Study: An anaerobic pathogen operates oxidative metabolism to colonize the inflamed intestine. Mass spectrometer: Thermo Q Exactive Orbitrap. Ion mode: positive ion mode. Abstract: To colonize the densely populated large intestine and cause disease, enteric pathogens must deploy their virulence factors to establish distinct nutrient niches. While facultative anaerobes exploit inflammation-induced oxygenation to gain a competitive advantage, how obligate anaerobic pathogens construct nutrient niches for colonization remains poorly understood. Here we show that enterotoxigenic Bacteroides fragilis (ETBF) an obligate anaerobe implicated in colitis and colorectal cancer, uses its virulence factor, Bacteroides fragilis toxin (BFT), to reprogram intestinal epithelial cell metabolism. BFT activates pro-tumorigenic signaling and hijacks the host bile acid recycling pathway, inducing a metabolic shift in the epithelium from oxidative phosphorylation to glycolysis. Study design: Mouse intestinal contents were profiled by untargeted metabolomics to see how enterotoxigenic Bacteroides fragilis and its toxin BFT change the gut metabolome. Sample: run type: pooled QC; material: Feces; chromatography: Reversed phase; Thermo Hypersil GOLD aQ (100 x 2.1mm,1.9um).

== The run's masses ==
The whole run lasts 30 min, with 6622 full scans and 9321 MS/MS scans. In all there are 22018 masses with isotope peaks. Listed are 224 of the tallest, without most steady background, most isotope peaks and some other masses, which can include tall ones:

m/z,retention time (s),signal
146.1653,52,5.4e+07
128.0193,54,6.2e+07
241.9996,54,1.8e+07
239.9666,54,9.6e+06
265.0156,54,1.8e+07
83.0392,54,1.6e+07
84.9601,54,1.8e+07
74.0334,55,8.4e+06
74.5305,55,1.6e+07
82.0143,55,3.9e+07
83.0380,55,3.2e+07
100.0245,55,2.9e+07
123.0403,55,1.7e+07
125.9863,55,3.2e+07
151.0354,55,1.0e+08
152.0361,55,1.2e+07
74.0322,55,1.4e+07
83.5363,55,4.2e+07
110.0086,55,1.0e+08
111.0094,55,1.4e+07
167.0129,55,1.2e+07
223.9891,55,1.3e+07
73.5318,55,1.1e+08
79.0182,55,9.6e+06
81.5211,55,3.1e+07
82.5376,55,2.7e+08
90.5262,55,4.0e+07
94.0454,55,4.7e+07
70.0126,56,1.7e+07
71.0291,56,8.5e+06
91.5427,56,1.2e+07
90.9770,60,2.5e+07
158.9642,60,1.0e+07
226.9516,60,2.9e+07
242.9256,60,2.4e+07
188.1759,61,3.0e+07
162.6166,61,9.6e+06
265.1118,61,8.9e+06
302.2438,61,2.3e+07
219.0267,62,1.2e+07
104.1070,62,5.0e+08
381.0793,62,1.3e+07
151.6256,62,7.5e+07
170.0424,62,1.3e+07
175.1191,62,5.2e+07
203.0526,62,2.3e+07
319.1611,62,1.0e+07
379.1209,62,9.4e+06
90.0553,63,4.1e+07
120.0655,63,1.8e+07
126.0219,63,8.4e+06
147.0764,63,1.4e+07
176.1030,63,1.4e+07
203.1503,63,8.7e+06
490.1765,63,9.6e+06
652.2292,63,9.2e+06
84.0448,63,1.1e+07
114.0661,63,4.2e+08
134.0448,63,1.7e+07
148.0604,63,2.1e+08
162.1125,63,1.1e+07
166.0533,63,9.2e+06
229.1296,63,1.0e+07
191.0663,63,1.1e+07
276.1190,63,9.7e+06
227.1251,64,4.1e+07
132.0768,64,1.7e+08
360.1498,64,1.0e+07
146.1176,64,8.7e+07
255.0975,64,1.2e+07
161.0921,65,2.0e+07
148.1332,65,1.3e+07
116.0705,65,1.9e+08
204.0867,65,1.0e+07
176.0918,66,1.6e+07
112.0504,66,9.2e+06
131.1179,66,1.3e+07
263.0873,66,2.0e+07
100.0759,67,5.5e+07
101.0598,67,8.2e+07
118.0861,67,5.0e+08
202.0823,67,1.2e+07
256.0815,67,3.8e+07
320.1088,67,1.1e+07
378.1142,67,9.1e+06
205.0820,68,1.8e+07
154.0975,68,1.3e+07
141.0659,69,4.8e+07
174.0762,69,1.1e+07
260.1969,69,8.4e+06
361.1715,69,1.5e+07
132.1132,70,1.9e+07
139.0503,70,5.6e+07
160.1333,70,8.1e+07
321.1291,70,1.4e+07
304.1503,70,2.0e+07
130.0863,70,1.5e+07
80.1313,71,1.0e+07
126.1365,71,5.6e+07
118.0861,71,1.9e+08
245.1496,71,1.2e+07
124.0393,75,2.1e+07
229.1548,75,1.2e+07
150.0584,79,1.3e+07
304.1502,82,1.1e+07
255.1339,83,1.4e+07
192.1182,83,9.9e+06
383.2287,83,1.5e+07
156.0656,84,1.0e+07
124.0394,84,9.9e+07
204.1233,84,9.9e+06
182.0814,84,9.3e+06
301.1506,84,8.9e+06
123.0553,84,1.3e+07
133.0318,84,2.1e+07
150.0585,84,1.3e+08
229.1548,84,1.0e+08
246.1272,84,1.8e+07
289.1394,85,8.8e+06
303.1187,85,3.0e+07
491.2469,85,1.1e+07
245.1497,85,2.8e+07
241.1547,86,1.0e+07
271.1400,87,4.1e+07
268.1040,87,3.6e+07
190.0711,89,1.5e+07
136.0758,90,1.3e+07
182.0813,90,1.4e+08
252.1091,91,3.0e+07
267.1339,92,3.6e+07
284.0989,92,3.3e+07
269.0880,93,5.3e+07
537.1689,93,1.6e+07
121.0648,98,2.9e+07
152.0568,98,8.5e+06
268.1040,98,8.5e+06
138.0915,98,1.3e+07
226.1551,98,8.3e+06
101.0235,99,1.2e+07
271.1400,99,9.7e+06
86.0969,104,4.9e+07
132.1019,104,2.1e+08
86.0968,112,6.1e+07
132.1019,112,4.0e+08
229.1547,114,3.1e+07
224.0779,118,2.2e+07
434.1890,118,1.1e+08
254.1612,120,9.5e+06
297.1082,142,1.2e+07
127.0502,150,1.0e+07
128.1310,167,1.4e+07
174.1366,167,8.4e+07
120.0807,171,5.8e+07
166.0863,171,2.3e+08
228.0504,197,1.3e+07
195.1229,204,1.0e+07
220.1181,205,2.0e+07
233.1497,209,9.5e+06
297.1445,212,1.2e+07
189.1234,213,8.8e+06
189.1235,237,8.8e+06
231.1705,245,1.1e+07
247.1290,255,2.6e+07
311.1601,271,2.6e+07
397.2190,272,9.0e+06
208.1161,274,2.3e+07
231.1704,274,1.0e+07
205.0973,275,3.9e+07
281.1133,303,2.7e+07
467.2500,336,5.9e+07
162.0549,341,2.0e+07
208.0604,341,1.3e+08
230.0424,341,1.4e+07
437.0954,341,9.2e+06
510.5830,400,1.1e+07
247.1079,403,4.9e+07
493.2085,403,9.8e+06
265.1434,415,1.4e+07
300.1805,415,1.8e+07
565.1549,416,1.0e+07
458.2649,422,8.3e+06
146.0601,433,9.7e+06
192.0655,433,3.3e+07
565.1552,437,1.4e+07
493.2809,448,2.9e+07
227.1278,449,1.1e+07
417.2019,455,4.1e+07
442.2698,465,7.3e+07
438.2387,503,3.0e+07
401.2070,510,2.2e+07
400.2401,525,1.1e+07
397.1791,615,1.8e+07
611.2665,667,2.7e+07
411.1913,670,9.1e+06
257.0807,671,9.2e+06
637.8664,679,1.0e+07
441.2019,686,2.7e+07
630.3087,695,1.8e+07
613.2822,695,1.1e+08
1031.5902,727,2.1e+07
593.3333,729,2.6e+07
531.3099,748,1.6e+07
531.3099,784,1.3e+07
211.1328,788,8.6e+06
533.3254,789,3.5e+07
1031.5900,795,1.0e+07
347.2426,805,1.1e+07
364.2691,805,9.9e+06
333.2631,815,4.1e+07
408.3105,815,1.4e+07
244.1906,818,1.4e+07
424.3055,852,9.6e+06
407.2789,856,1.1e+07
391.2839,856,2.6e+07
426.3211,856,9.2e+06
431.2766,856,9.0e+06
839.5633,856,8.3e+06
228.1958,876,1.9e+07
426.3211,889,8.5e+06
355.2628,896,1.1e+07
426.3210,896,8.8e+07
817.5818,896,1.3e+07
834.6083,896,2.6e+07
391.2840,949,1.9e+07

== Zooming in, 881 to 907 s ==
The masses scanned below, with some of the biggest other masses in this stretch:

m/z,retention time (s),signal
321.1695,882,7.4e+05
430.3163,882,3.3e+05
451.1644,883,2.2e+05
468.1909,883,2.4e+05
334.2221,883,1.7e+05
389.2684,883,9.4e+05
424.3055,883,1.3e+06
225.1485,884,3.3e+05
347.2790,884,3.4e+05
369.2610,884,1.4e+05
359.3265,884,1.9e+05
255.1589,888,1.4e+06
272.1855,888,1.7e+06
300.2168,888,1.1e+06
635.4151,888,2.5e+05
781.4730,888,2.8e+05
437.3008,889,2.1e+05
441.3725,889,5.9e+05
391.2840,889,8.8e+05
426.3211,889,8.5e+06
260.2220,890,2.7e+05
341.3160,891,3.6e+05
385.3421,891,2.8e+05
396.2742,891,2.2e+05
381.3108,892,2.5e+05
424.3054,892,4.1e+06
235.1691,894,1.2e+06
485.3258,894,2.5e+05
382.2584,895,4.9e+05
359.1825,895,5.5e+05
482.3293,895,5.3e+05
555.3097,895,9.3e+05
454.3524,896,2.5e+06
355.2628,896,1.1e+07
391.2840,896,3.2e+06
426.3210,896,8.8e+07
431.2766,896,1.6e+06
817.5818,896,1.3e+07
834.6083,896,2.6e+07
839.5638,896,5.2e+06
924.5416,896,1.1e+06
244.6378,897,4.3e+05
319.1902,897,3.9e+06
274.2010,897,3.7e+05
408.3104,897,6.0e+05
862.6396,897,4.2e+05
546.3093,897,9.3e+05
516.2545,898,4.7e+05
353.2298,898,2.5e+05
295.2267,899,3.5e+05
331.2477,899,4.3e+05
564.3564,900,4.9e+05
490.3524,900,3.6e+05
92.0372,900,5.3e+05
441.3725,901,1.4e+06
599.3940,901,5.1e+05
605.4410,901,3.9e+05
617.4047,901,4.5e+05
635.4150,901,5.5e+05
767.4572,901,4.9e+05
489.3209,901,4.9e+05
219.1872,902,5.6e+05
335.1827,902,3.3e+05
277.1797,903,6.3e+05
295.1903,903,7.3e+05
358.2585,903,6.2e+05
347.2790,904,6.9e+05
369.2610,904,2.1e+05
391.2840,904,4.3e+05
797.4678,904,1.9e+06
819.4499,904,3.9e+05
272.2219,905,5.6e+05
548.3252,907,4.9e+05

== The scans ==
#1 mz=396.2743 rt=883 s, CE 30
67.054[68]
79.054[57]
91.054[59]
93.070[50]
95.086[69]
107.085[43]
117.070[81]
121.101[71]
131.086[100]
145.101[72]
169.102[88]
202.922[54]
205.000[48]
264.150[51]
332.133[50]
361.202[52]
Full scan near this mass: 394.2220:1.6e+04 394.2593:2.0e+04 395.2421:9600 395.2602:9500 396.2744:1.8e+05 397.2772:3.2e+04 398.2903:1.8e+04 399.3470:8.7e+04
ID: Best ion formula, uncertain: C22H38NO5+. Confidence 0.83.
Fragment ions: 169.102: C13H13+ | 145.101: C11H13+ | 131.086: C10H11+ | 121.101: C9H13+ | 117.070: C9H9+ | 107.085: C8H11+ | 95.086: C7H11+ | 93.070: C7H9+ | 91.054: C7H7+ | 79.054: C6H7+ | 67.054: C5H7+

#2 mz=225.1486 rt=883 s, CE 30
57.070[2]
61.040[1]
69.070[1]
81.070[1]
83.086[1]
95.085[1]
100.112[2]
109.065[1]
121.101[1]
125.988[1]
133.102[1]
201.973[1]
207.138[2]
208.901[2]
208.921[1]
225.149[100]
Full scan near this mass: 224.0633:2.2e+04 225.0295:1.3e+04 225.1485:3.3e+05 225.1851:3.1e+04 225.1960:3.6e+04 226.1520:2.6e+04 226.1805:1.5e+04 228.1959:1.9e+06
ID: Best ion formula, uncertain: C13H21O3+. Confidence 0.79.
Fragment ions: 225.149: precursor | 207.138: C13H19O2+ (loss of H2O) | 133.102: C10H13+ (loss of C3H8O3) | 121.101: C9H13+ (loss of C4H8O3) | 109.065: C7H9O+ (loss of C6H12O2) | 95.085: C7H11+ (loss of C6H10O3) | 83.086: C6H11+ (loss of C7H10O3) | 81.070: C6H9+ (loss of C7H12O3) | 69.070: C5H9+ (loss of C8H12O3) | 57.070: C4H9+ (loss of C9H12O3)

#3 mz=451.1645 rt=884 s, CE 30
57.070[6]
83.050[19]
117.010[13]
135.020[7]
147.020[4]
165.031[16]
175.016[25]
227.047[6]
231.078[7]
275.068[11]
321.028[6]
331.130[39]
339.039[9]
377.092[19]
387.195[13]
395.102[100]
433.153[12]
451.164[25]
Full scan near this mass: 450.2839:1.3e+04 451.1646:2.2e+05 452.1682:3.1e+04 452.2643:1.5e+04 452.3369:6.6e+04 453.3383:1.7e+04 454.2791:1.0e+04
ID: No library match. Candidate ion formulas, none certain: C19H33O8P2+, score 0.90. Top candidate: [M+H]+ of C19H32O8P2. If C19H33O8P2+: assigned ions: 433.153 C19H31O7P2+, 395.102 C15H25O8P2+, 377.092 C15H23O7P2+, 339.039 C11H17O8P2+, 321.028 C11H15O7P2+, 231.078 C10H16O4P+, 227.047 C10H12O4P+, 175.016 C6H8O4P+, 165.031 C5H10O4P+, 135.020 C4H8O3P+, 83.050 C5H7O+, 57.070 C4H9+. Precursor loses H2O to 433.153, C4H8 to 395.102.

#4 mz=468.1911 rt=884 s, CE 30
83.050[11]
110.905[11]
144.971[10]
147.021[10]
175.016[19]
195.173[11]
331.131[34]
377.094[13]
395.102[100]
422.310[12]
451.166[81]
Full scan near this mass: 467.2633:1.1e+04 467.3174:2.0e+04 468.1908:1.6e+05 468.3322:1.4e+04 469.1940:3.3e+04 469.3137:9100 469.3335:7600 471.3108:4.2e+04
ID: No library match. No confident formula.

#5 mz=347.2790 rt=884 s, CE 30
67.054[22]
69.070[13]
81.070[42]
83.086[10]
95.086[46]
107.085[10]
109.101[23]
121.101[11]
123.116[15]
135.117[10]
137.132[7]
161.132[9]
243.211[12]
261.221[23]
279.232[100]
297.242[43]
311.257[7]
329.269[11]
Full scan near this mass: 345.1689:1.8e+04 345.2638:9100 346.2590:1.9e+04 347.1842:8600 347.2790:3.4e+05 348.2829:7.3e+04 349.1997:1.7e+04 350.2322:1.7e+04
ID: Ion C19H39O5+, likely [M+H]+ of C19H38O5; structure open. Confidence 0.99. Class: Fatty Acyls.
Fragment ions: 329.269: C19H37O4+ (loss of H2O) | 297.242: C18H33O3+ | 279.232: C18H31O2+ | 261.221: C18H29O+ | 243.211: C18H27+ | 161.132: C12H17+ | 137.132: C10H17+ | 135.117: C10H15+ | 123.116: C9H15+ | 121.101: C9H13+ | 109.101: C8H13+ | 107.085: C8H11+ | 95.086: C7H11+ | 83.086: C6H11+ | 81.070: C6H9+ | 69.070: C5H9+ | 67.054: C5H7+
Candidates for C19H38O5 [M+H]+, with the chance of each: 9,18-dihydroxy-10-methoxyoctadecanoic acid, COC(CCCCCCCCO)C(O)CCCCCCCC(=O)O, p=0.05 | 10,18-dihydroxy-9-methoxyoctadecanoic acid, COC(CCCCCCCC(=O)O)C(O)CCCCCCCCO, p=0.05 | methyl 9,10,18-trihydroxyoctadecanoate, COC(=O)CCCCCCCC(O)C(O)CCCCCCCCO, p=0.03 | something else, p=0.87

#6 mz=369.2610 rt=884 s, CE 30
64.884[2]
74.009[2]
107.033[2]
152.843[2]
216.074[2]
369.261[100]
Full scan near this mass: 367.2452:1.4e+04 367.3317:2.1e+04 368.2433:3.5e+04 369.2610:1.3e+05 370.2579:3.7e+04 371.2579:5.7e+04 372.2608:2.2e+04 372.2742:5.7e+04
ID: Appears at about the same time as scan 5, and the two masses fit one molecule, C19H38O5, as [M+H]+ there and [M+Na]+ here. So this ion is probably C19H38NaO5+.

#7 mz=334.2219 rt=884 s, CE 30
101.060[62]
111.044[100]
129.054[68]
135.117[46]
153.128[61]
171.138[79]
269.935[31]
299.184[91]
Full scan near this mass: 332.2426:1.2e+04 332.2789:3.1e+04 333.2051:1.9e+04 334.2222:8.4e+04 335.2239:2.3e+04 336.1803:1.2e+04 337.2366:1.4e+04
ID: Ion C16H32NO6+, likely [M+NH4]+ of C16H28O6; structure open. Confidence 0.94.
Fragment ions: 171.138: C10H19O2+ (loss of C6H13NO4) | 153.128: C10H17O+ (loss of C6H15NO5) | 135.117: C10H15+ | 129.054: C6H9O3+ | 111.044: C6H7O2+ | 101.060: C5H9O2+
Candidates for C16H28O6 [M+NH4]+, with the chance of each: O=C(O)CCCCCCCCCOC(=O)CCCCC(=O)O (in silico), p=0.17 | something else, p=0.83

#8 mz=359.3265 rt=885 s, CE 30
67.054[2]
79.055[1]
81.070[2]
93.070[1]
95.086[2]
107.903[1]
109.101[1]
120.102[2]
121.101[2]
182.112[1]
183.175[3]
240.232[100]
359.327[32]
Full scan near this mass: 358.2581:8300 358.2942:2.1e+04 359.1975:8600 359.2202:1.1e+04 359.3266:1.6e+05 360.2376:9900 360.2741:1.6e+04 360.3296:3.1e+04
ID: [M]+ of C20H43N2O3; probably CCCCCCCCCCCC(=O)NCCC[N+](C)(C)CC(O)CO or a near isomer. Confidence 0.72. Class: Fatty Acyls.
Fragment ions: 359.327: precursor | 240.232: C15H30NO+ (loss of C5H13NO2)

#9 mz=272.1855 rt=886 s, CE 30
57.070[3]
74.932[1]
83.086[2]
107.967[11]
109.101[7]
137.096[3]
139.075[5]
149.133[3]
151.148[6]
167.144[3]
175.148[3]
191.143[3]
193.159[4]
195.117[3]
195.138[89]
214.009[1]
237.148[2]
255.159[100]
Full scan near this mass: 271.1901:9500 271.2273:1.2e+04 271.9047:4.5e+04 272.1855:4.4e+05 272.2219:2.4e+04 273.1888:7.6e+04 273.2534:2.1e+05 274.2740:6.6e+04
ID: Ion formula C14H26NO4+; adduct and structure open. Confidence 1.00.
Fragment ions: 255.159: C14H23O4+ (loss of NH3) | 195.138: C12H19O2+ (loss of C2H7NO2) | 151.148: C11H19+ (loss of C3H7NO4) | 139.075: C8H11O2+ (loss of C6H15NO2) | 109.101: C8H13+ (loss of C6H13NO4)

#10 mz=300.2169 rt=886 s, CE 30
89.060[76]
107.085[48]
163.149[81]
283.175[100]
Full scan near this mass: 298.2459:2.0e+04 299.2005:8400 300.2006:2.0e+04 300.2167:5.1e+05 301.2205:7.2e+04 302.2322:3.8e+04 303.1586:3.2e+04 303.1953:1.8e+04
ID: Best ion formula, uncertain: C16H30NO4+. Confidence 0.71.
Fragment ions: 163.149: C12H19+ (loss of C4H11NO4) | 107.085: C8H11+ (loss of C8H19NO4)

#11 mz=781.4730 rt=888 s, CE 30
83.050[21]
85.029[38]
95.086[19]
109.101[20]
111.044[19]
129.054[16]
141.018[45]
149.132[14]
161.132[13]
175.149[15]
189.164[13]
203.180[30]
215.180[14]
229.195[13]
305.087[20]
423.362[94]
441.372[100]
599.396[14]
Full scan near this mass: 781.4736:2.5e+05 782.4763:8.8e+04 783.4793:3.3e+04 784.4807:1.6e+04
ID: Ion C42H69O13+, likely [M+H]+ of C42H68O13; structure open. Confidence 0.97. Class: Prenol lipids.
Fragment ions: 599.396: C36H55O7+ (loss of C6H14O6) | 441.372: C30H49O2+ | 423.362: C30H47O+ | 305.087: C12H17O9+ | 229.195: C17H25+ | 215.180: C16H23+ | 203.180: C15H23+ | 189.164: C14H21+ | 175.149: C13H19+ | 161.132: C12H17+ | 149.132: C11H17+ | 141.018: C6H5O4+ | 129.054: C6H9O3+ | 111.044: C6H7O2+ | 109.101: C8H13+ | 95.086: C7H11+ | 85.029: C4H5O2+ | 83.050: C5H7O+

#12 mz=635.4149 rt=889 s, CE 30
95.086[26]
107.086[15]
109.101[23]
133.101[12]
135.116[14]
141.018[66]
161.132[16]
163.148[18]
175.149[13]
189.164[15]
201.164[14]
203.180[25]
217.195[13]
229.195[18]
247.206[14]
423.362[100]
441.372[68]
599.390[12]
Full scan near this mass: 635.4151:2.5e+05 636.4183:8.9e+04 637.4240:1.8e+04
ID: Ion formula C36H59O9+; adduct and structure open. Confidence 0.99.
Fragment ions: 441.372: C30H49O2+ (loss of C6H10O7) | 423.362: C30H47O+ | 247.206: C17H27O+ | 229.195: C17H25+ | 217.195: C16H25+ | 203.180: C15H23+ | 201.164: C15H21+ | 189.164: C14H21+ | 175.149: C13H19+ | 163.148: C12H19+ | 161.132: C12H17+ | 141.018: C6H5O4+ | 135.116: C10H15+ | 133.101: C10H13+ | 109.101: C8H13+ | 107.086: C8H11+ | 95.086: C7H11+

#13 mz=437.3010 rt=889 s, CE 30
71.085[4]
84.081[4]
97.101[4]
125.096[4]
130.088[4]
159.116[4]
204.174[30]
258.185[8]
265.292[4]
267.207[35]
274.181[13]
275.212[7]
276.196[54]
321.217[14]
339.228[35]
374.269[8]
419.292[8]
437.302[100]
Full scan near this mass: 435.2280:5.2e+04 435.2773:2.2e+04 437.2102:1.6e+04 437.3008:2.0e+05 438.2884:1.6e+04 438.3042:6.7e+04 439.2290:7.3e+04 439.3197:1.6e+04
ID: Ion formula C24H41N2O5+; adduct and structure open. Confidence 0.93.
Fragment ions: 437.302: precursor | 419.292: C24H39N2O4+ (loss of H2O) | 374.269: C23H36NO3+ (loss of CH5NO2) | 339.228: C18H31N2O4+ (loss of C6H10O) | 321.217: C18H29N2O3+ (loss of C6H12O2) | 276.196: C17H26NO2+ (loss of C7H15NO3) | 275.212: C17H27N2O+ (loss of C7H14O4) | 274.181: C17H24NO2+ (loss of C7H17NO3) | 267.207: C15H27N2O2+ (loss of C9H14O3) | 258.185: C17H24NO+ (loss of C7H17NO4) | 204.174: C14H22N+ | 125.096: C8H13O+ | 97.101: C7H13+ | 84.081: C5H10N+ | 71.085: C5H11+

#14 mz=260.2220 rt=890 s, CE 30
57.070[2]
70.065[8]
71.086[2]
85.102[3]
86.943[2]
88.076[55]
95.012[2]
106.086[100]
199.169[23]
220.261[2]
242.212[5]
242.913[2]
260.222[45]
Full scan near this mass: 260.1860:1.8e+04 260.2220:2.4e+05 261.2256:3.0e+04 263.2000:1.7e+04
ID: [M+H]+ of C14H29NO3, probably N,N-bis(2-hydroxyethyl)decanamide, CCCCCCCCCC(=O)N(CCO)CCO. Confidence 0.77. Class: Fatty Acyls.
Fragment ions: 260.222: precursor | 242.212: C14H28NO2+ (loss of H2O) | 199.169: C12H23O2+ (loss of C2H7NO) | 106.086: C4H12NO2+ from *N(CCO)CCO | 88.076: C4H10NO+ (loss of C10H20O2) | 70.065: C4H8N+ (loss of C10H22O3)
Candidates for C14H29NO3 [M+H]+, with the chance of each: N,N-bis(2-hydroxyethyl)decanamide, CCCCCCCCCC(=O)N(CCO)CCO, p=0.77 | something else, p=0.23

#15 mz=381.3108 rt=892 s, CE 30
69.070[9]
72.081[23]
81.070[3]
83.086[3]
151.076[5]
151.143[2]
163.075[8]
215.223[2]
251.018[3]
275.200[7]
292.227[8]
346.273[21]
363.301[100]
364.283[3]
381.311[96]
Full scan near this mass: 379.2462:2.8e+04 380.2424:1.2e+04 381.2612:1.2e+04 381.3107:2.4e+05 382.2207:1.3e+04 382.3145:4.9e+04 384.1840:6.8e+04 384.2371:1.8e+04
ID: Ion formula C22H41N2O3+; adduct and structure open. Confidence 0.99.
Fragment ions: 381.311: precursor | 363.301: C22H39N2O2+ (loss of H2O) | 346.273: C22H36NO2+ (loss of H2O + NH3) | 292.227: C18H30NO2+ (loss of C4H11NO) | 163.075: C10H11O2+ | 151.076: C9H11O2+ | 72.081: C4H10N+ | 69.070: C5H9+

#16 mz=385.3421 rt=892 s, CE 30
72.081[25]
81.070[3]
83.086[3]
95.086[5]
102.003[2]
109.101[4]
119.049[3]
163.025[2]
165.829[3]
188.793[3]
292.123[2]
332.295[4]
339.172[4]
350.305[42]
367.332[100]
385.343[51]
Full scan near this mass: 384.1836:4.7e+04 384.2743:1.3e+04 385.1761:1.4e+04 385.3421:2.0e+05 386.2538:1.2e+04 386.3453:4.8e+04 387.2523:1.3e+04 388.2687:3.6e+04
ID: Ion C22H45N2O3+, likely [M+H]+ of C22H44N2O3; structure open. Confidence 0.94.
Fragment ions: 385.343: precursor | 367.332: C22H43N2O2+ (loss of H2O) | 350.305: C22H40NO2+ (loss of H2O + NH3) | 332.295: C22H38NO+ (loss of 2 H2O + NH3) | 109.101: C8H13+ | 95.086: C7H11+ | 72.081: C4H10N+

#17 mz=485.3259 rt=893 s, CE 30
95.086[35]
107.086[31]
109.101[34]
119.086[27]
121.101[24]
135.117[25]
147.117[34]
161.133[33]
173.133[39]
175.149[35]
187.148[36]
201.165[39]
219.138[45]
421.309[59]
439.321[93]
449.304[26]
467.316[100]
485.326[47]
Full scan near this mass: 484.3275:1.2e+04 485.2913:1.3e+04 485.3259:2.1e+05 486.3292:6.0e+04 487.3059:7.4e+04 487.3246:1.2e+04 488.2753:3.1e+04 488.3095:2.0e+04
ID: Level 3: related to the [M+H-H2O]+ ion of Asiatic Acid, CC1CCC2(C(=O)O)CCC3(C)C(=CCC4C5(C)CC(O)C(O)C(C)(CO)C5CCC43C)C2C1C, with +O -H2 (+13.9793 Da). 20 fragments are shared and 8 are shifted. Ion formula C30H45O5+. Treat the relationship as a lead only.
Fragment ions: 485.326: precursor | 467.316: C30H43O4+ (loss of H2O) | 439.321: C29H43O3+ (loss of CH2O2) | 421.309: C29H41O2+ (loss of CH2O2 + H2O) | 219.138: C14H19O2+ | 201.165: C15H21+ | 187.148: C14H19+ | 175.149: C13H19+ | 173.133: C13H17+ | 161.133: C12H17+ | 147.117: C11H15+ | 135.117: C10H15+ | 121.101: C9H13+ | 119.086: C9H11+ | 109.101: C8H13+ | 107.086: C8H11+ | 95.086: C7H11+

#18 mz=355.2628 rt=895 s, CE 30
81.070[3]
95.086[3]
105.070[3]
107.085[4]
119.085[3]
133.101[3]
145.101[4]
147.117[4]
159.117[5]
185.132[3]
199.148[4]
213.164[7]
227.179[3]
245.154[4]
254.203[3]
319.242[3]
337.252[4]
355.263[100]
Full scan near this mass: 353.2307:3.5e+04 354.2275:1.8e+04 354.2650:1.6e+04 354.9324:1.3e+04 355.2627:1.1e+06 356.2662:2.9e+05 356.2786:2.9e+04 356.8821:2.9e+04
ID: Ion formula C24H35O2+; adduct and structure open. Confidence 1.00. Class: Steroids and steroid derivatives. Possibly formed in the source.
Fragment ions: 355.263: precursor | 337.252: C24H33O+ (loss of H2O) | 319.242: C24H31+ (loss of 2 H2O) | 254.203: C19H26+• | 245.154: C16H21O2+ (loss of C8H14) | 227.179: C17H23+ (loss of C7H12O2) | 213.164: C16H21+ (loss of C8H14O2) | 199.148: C15H19+ (loss of C9H16O2) | 185.132: C14H17+ (loss of C10H18O2) | 159.117: C12H15+ (loss of C12H20O2) | 147.117: C11H15+ | 145.101: C11H13+ | 133.101: C10H13+ | 119.085: C9H11+ | 107.085: C8H11+ | 105.070: C8H9+ | 95.086: C7H11+ | 81.070: C6H9+

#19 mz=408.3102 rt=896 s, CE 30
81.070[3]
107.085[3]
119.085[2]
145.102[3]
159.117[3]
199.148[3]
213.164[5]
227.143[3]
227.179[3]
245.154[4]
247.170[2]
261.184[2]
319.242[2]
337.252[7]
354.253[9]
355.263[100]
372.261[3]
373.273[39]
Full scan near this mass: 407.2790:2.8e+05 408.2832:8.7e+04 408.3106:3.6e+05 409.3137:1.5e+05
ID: Tentatively 7alpha-hydroxy-3-oxo-5beta-cholan-24-oate, CC(CCC(=O)O)C1CCC2C3C(O)CC4CC(=O)CCC4(C)C3CCC12C or a related isomer (C24H38O4, [M+NH4]+). Confidence 0.67. Class: Steroids and steroid derivatives.
Fragment ions: 373.273: C24H37O3+ (loss of H2O + NH3) | 355.263: C24H35O2+ (loss of 2 H2O + NH3) | 337.252: C24H33O+ | 213.164: C16H21+

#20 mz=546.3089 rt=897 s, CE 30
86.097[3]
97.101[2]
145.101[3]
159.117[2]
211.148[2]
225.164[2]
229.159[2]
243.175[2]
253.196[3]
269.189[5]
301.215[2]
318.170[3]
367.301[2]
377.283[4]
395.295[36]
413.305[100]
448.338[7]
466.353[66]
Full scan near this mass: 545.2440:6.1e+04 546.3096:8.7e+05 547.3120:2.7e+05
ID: Best ion formula, uncertain: C27H48NO8S+.

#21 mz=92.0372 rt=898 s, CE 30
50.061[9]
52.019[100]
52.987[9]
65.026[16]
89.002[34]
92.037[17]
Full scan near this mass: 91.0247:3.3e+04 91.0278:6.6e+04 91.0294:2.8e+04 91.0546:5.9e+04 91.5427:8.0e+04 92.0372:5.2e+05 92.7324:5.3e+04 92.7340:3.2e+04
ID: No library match. No confident formula. Precursor loses HCN to 65.026. Fragments with one fitting formula: 52.019 C3H2N+.

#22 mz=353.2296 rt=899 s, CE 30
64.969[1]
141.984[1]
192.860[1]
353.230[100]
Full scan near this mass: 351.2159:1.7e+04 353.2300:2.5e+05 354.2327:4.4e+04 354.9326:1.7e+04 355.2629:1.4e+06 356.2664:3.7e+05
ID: Ion formula C18H34NaO5+; adduct and structure open. This ion alone may not settle the call.

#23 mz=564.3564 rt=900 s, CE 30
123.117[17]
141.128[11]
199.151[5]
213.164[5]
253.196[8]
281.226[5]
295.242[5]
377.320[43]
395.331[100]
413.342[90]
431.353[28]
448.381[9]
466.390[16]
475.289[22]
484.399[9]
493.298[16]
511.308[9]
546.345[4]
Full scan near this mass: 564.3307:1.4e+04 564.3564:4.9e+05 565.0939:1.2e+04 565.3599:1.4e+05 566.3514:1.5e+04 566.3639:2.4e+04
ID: Ion C28H54NO8S+, likely [M+NH4]+ of C28H50O8S; structure open.

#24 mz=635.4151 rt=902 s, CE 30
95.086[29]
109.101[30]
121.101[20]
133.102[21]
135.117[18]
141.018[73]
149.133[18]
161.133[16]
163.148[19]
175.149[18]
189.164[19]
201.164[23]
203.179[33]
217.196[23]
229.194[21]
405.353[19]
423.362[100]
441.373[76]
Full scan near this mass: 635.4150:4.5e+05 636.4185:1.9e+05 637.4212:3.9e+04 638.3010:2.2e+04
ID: Ion C36H59O9+, likely [M+H]+ of C36H58O9; structure open. Confidence 0.88.
Fragment ions: 441.373: C30H49O2+ (loss of C6H10O7) | 423.362: C30H47O+ | 405.353: C30H45+ | 217.196: C16H25+ | 203.179: C15H23+ | 201.164: C15H21+ | 189.164: C14H21+ | 175.149: C13H19+ | 163.148: C12H19+ | 161.133: C12H17+ | 149.133: C11H17+ | 141.018: C6H5O4+ | 135.117: C10H15+ | 133.102: C10H13+ | 121.101: C9H13+ | 109.101: C8H13+ | 95.086: C7H11+
Candidates for C36H58O9 [M+H]+, with the chance of each: soyasapogenol B 3-O-beta-glucuronide, CC1(C)CC(O)C2(C)CCC3(C)C(=CCC4C5(C)CCC(OC6OC(C(=O)O)C(O)C(O)C6O)C(C)(CO)C5CCC43C)C2C1, p=0.17 | something else, p=0.83

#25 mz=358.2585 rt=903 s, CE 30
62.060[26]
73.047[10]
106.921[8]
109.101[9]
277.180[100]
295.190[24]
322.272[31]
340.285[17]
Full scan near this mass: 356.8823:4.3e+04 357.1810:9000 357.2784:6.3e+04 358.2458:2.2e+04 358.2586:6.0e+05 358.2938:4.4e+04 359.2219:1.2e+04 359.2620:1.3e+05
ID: Best ion formula, uncertain: C19H36NO5+. This scan alone may not settle the call. Confidence 0.83.
Fragment ions: 295.190: C17H27O4+ | 277.180: C17H25O3+ | 109.101: C8H13+ | 62.060: C2H8NO+

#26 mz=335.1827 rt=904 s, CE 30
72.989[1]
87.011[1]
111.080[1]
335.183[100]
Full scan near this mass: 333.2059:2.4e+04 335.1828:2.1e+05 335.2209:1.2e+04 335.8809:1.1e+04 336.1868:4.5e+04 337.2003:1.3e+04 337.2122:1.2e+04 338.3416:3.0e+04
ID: Best ion formula, uncertain: C17H28NaO5+. Confidence 0.54.
Fragment ions: 335.183: precursor | 111.080: C7H11O+
Candidates for C17H28O5 [M+Na]+, with the chance of each: Arteether, CCOC1OC2OC3(C)CCC4C(C)CCC(C1C)C24OO3, p=0.11 | something else, p=0.89

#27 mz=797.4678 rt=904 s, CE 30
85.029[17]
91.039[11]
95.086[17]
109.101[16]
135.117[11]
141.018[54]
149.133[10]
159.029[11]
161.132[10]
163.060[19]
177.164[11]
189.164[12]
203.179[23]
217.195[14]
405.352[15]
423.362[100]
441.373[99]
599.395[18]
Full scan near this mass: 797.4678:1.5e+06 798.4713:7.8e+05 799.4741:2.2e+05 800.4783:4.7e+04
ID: Tentatively Soyasaponin III, CC1(C)CC(O)C2(C)CCC3(C)C(=CCC4C5(C)CCC(OC6OC(C(=O)O)C(O)C(O)C6OC6OC(CO)C(O)C(O)C6O)C(C)(CO)C5CCC43C)C2C1 or a related isomer (C42H68O14, [M+H]+). Confidence 0.65. Class: Prenol lipids.
Fragment ions: 599.395: C36H55O7+ (loss of C6H14O7) | 441.373: C30H49O2+ | 423.362: C30H47O+ | 405.352: C30H45+ | 217.195: C16H25+ | 203.179: C15H23+ | 189.164: C14H21+ | 177.164: C13H21+ | 163.060: C6H11O5+ | 161.132: C12H17+ | 159.029: C6H7O5+ | 149.133: C11H17+ | 141.018: C6H5O4+ | 135.117: C10H15+ | 109.101: C8H13+ | 95.086: C7H11+ | 91.039: C3H7O3+ | 85.029: C4H5O2+

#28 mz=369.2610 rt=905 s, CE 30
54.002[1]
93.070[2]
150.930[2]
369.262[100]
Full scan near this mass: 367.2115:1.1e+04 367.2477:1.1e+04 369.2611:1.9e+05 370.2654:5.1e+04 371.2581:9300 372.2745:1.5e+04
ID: Ion formula C19H38NaO5+; adduct and structure open. This ion alone may not settle the call.

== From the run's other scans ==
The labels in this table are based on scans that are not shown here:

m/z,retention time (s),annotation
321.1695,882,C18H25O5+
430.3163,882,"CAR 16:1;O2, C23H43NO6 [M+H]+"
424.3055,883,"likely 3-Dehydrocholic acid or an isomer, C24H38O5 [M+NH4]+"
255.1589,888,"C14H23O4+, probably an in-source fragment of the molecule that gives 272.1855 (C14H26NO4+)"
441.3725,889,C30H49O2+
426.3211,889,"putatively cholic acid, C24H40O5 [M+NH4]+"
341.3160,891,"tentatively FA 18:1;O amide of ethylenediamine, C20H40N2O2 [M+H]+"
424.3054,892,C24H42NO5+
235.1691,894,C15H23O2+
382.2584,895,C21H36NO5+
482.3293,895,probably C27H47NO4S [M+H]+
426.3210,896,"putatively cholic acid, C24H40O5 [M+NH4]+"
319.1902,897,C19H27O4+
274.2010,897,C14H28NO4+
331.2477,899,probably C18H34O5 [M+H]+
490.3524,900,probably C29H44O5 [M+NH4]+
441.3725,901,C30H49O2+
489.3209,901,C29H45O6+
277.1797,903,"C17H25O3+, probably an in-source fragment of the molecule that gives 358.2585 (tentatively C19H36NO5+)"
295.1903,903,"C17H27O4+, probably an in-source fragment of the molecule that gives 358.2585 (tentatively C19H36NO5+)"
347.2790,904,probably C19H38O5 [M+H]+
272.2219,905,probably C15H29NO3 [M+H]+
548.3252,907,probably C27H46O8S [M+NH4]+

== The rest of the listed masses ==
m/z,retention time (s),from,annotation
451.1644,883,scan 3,unlabelled
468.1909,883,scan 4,unlabelled
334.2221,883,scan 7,probably C16H28O6 [M+NH4]+
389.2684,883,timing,probably [M+H-H2O]+ of the molecule that gives 424.3055 (likely 3-Dehydrocholic acid or an isomer)
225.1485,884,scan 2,tentatively C13H21O3+
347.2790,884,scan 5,probably C19H38O5 [M+H]+
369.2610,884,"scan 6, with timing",probably [M+Na]+ of the molecule that gives 347.2790 (C19H38O5)
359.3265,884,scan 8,"likely CCCCCCCCCCCC(=O)NCCC[N+](C)(C)CC(O)CO or an isomer, C20H43N2O3 [M]+, usually a lab contaminant"
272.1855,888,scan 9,C14H26NO4+
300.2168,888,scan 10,tentatively C16H30NO4+
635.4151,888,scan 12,C36H59O9+
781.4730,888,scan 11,probably C42H68O13 [M+H]+
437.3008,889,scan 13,C24H41N2O5+
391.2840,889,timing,probably [M+H-H2O]+ of the molecule that gives 426.3211 (putatively cholic acid)
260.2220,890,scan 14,"likely N,N-bis(2-hydroxyethyl)decanamide, C14H29NO3 [M+H]+, usually a lab contaminant"
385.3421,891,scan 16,probably C22H44N2O3 [M+H]+
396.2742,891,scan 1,tentatively C22H38NO5+
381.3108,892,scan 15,C22H41N2O3+
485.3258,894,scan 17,C30H45O5+
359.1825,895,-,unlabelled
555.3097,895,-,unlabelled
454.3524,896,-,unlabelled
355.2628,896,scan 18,C24H35O2+
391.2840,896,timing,probably [M+H-H2O]+ of the molecule that gives 426.3210 (putatively cholic acid)
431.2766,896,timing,probably [M+Na]+ of the molecule that gives 426.3210 (putatively cholic acid)
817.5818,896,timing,probably [2M+H]+ of the molecule that gives 426.3210 (putatively cholic acid)
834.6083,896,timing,probably [2M+NH4]+ of the molecule that gives 426.3210 (putatively cholic acid)
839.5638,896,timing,probably [2M+Na]+ of the molecule that gives 426.3210 (putatively cholic acid)
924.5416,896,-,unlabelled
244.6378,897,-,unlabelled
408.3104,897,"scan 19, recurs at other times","tentatively 7alpha-hydroxy-3-oxo-5beta-cholan-24-oate or an isomer, C24H38O4 [M+NH4]+ (perhaps background, or a peak's tail)"
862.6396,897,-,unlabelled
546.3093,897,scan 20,tentatively C27H48NO8S+
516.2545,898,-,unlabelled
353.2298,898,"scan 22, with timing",probably [M+Na]+ of the molecule that gives 331.2477 (C18H34O5)
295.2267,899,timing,probably [M+H-2H2O]+ of the molecule that gives 331.2477 (C18H34O5)
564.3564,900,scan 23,probably C28H50O8S [M+NH4]+
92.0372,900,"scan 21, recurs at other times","unlabelled (perhaps background, or a peak's tail)"
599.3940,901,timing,probably [M+H-2H2O]+ of the molecule that gives 635.4150 (C36H58O9)
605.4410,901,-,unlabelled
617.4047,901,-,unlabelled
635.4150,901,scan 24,probably C36H58O9 [M+H]+
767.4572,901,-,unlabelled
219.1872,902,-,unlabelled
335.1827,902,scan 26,tentatively C17H28NaO5+
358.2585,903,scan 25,tentatively C19H36NO5+
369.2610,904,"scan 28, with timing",probably [M+Na]+ of the molecule that gives 347.2790 (C19H38O5)
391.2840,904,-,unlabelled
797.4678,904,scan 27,"tentatively Soyasaponin III or an isomer, C42H68O14 [M+H]+"
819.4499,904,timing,probably [M+Na]+ of the molecule that gives 797.4678 (tentatively Soyasaponin III or an isomer)

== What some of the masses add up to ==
- At 883 s, 2 masses probably come from one molecule, likely 3-Dehydrocholic acid or an isomer (C24H38O5): 424.3055 [M+NH4]+ and 389.2684 [M+H-H2O]+.
- At 884 s, 2 masses probably come from one molecule, C19H38O5: 347.2790 [M+H]+ and 369.2610 [M+Na]+.
- At 889 s, 2 masses probably come from one molecule, putatively cholic acid (C24H40O5): 426.3211 [M+NH4]+ and 391.2840 [M+H-H2O]+.
- At 896 s, 6 masses probably come from one molecule, putatively cholic acid (C24H40O5): 426.3210 [M+NH4]+, 431.2766 [M+Na]+, 391.2840 [M+H-H2O]+, 817.5818 [2M+H]+, 839.5638 [2M+Na]+ and 834.6083 [2M+NH4]+.
- At 899 s, 3 masses probably come from one molecule, C18H34O5: 331.2477 [M+H]+, 353.2298 [M+Na]+ and 295.2267 [M+H-2H2O]+.
- At 901 s, 2 masses probably come from one molecule, C36H58O9: 635.4150 [M+H]+ and 599.3940 [M+H-2H2O]+.
- At 904 s, 2 masses probably come from one molecule, C19H38O5: 347.2790 [M+H]+ and 369.2610 [M+Na]+.
- At 904 s, 2 masses probably come from one molecule, tentatively Soyasaponin III or an isomer (C42H68O14): 797.4678 [M+H]+ and 819.4499 [M+Na]+.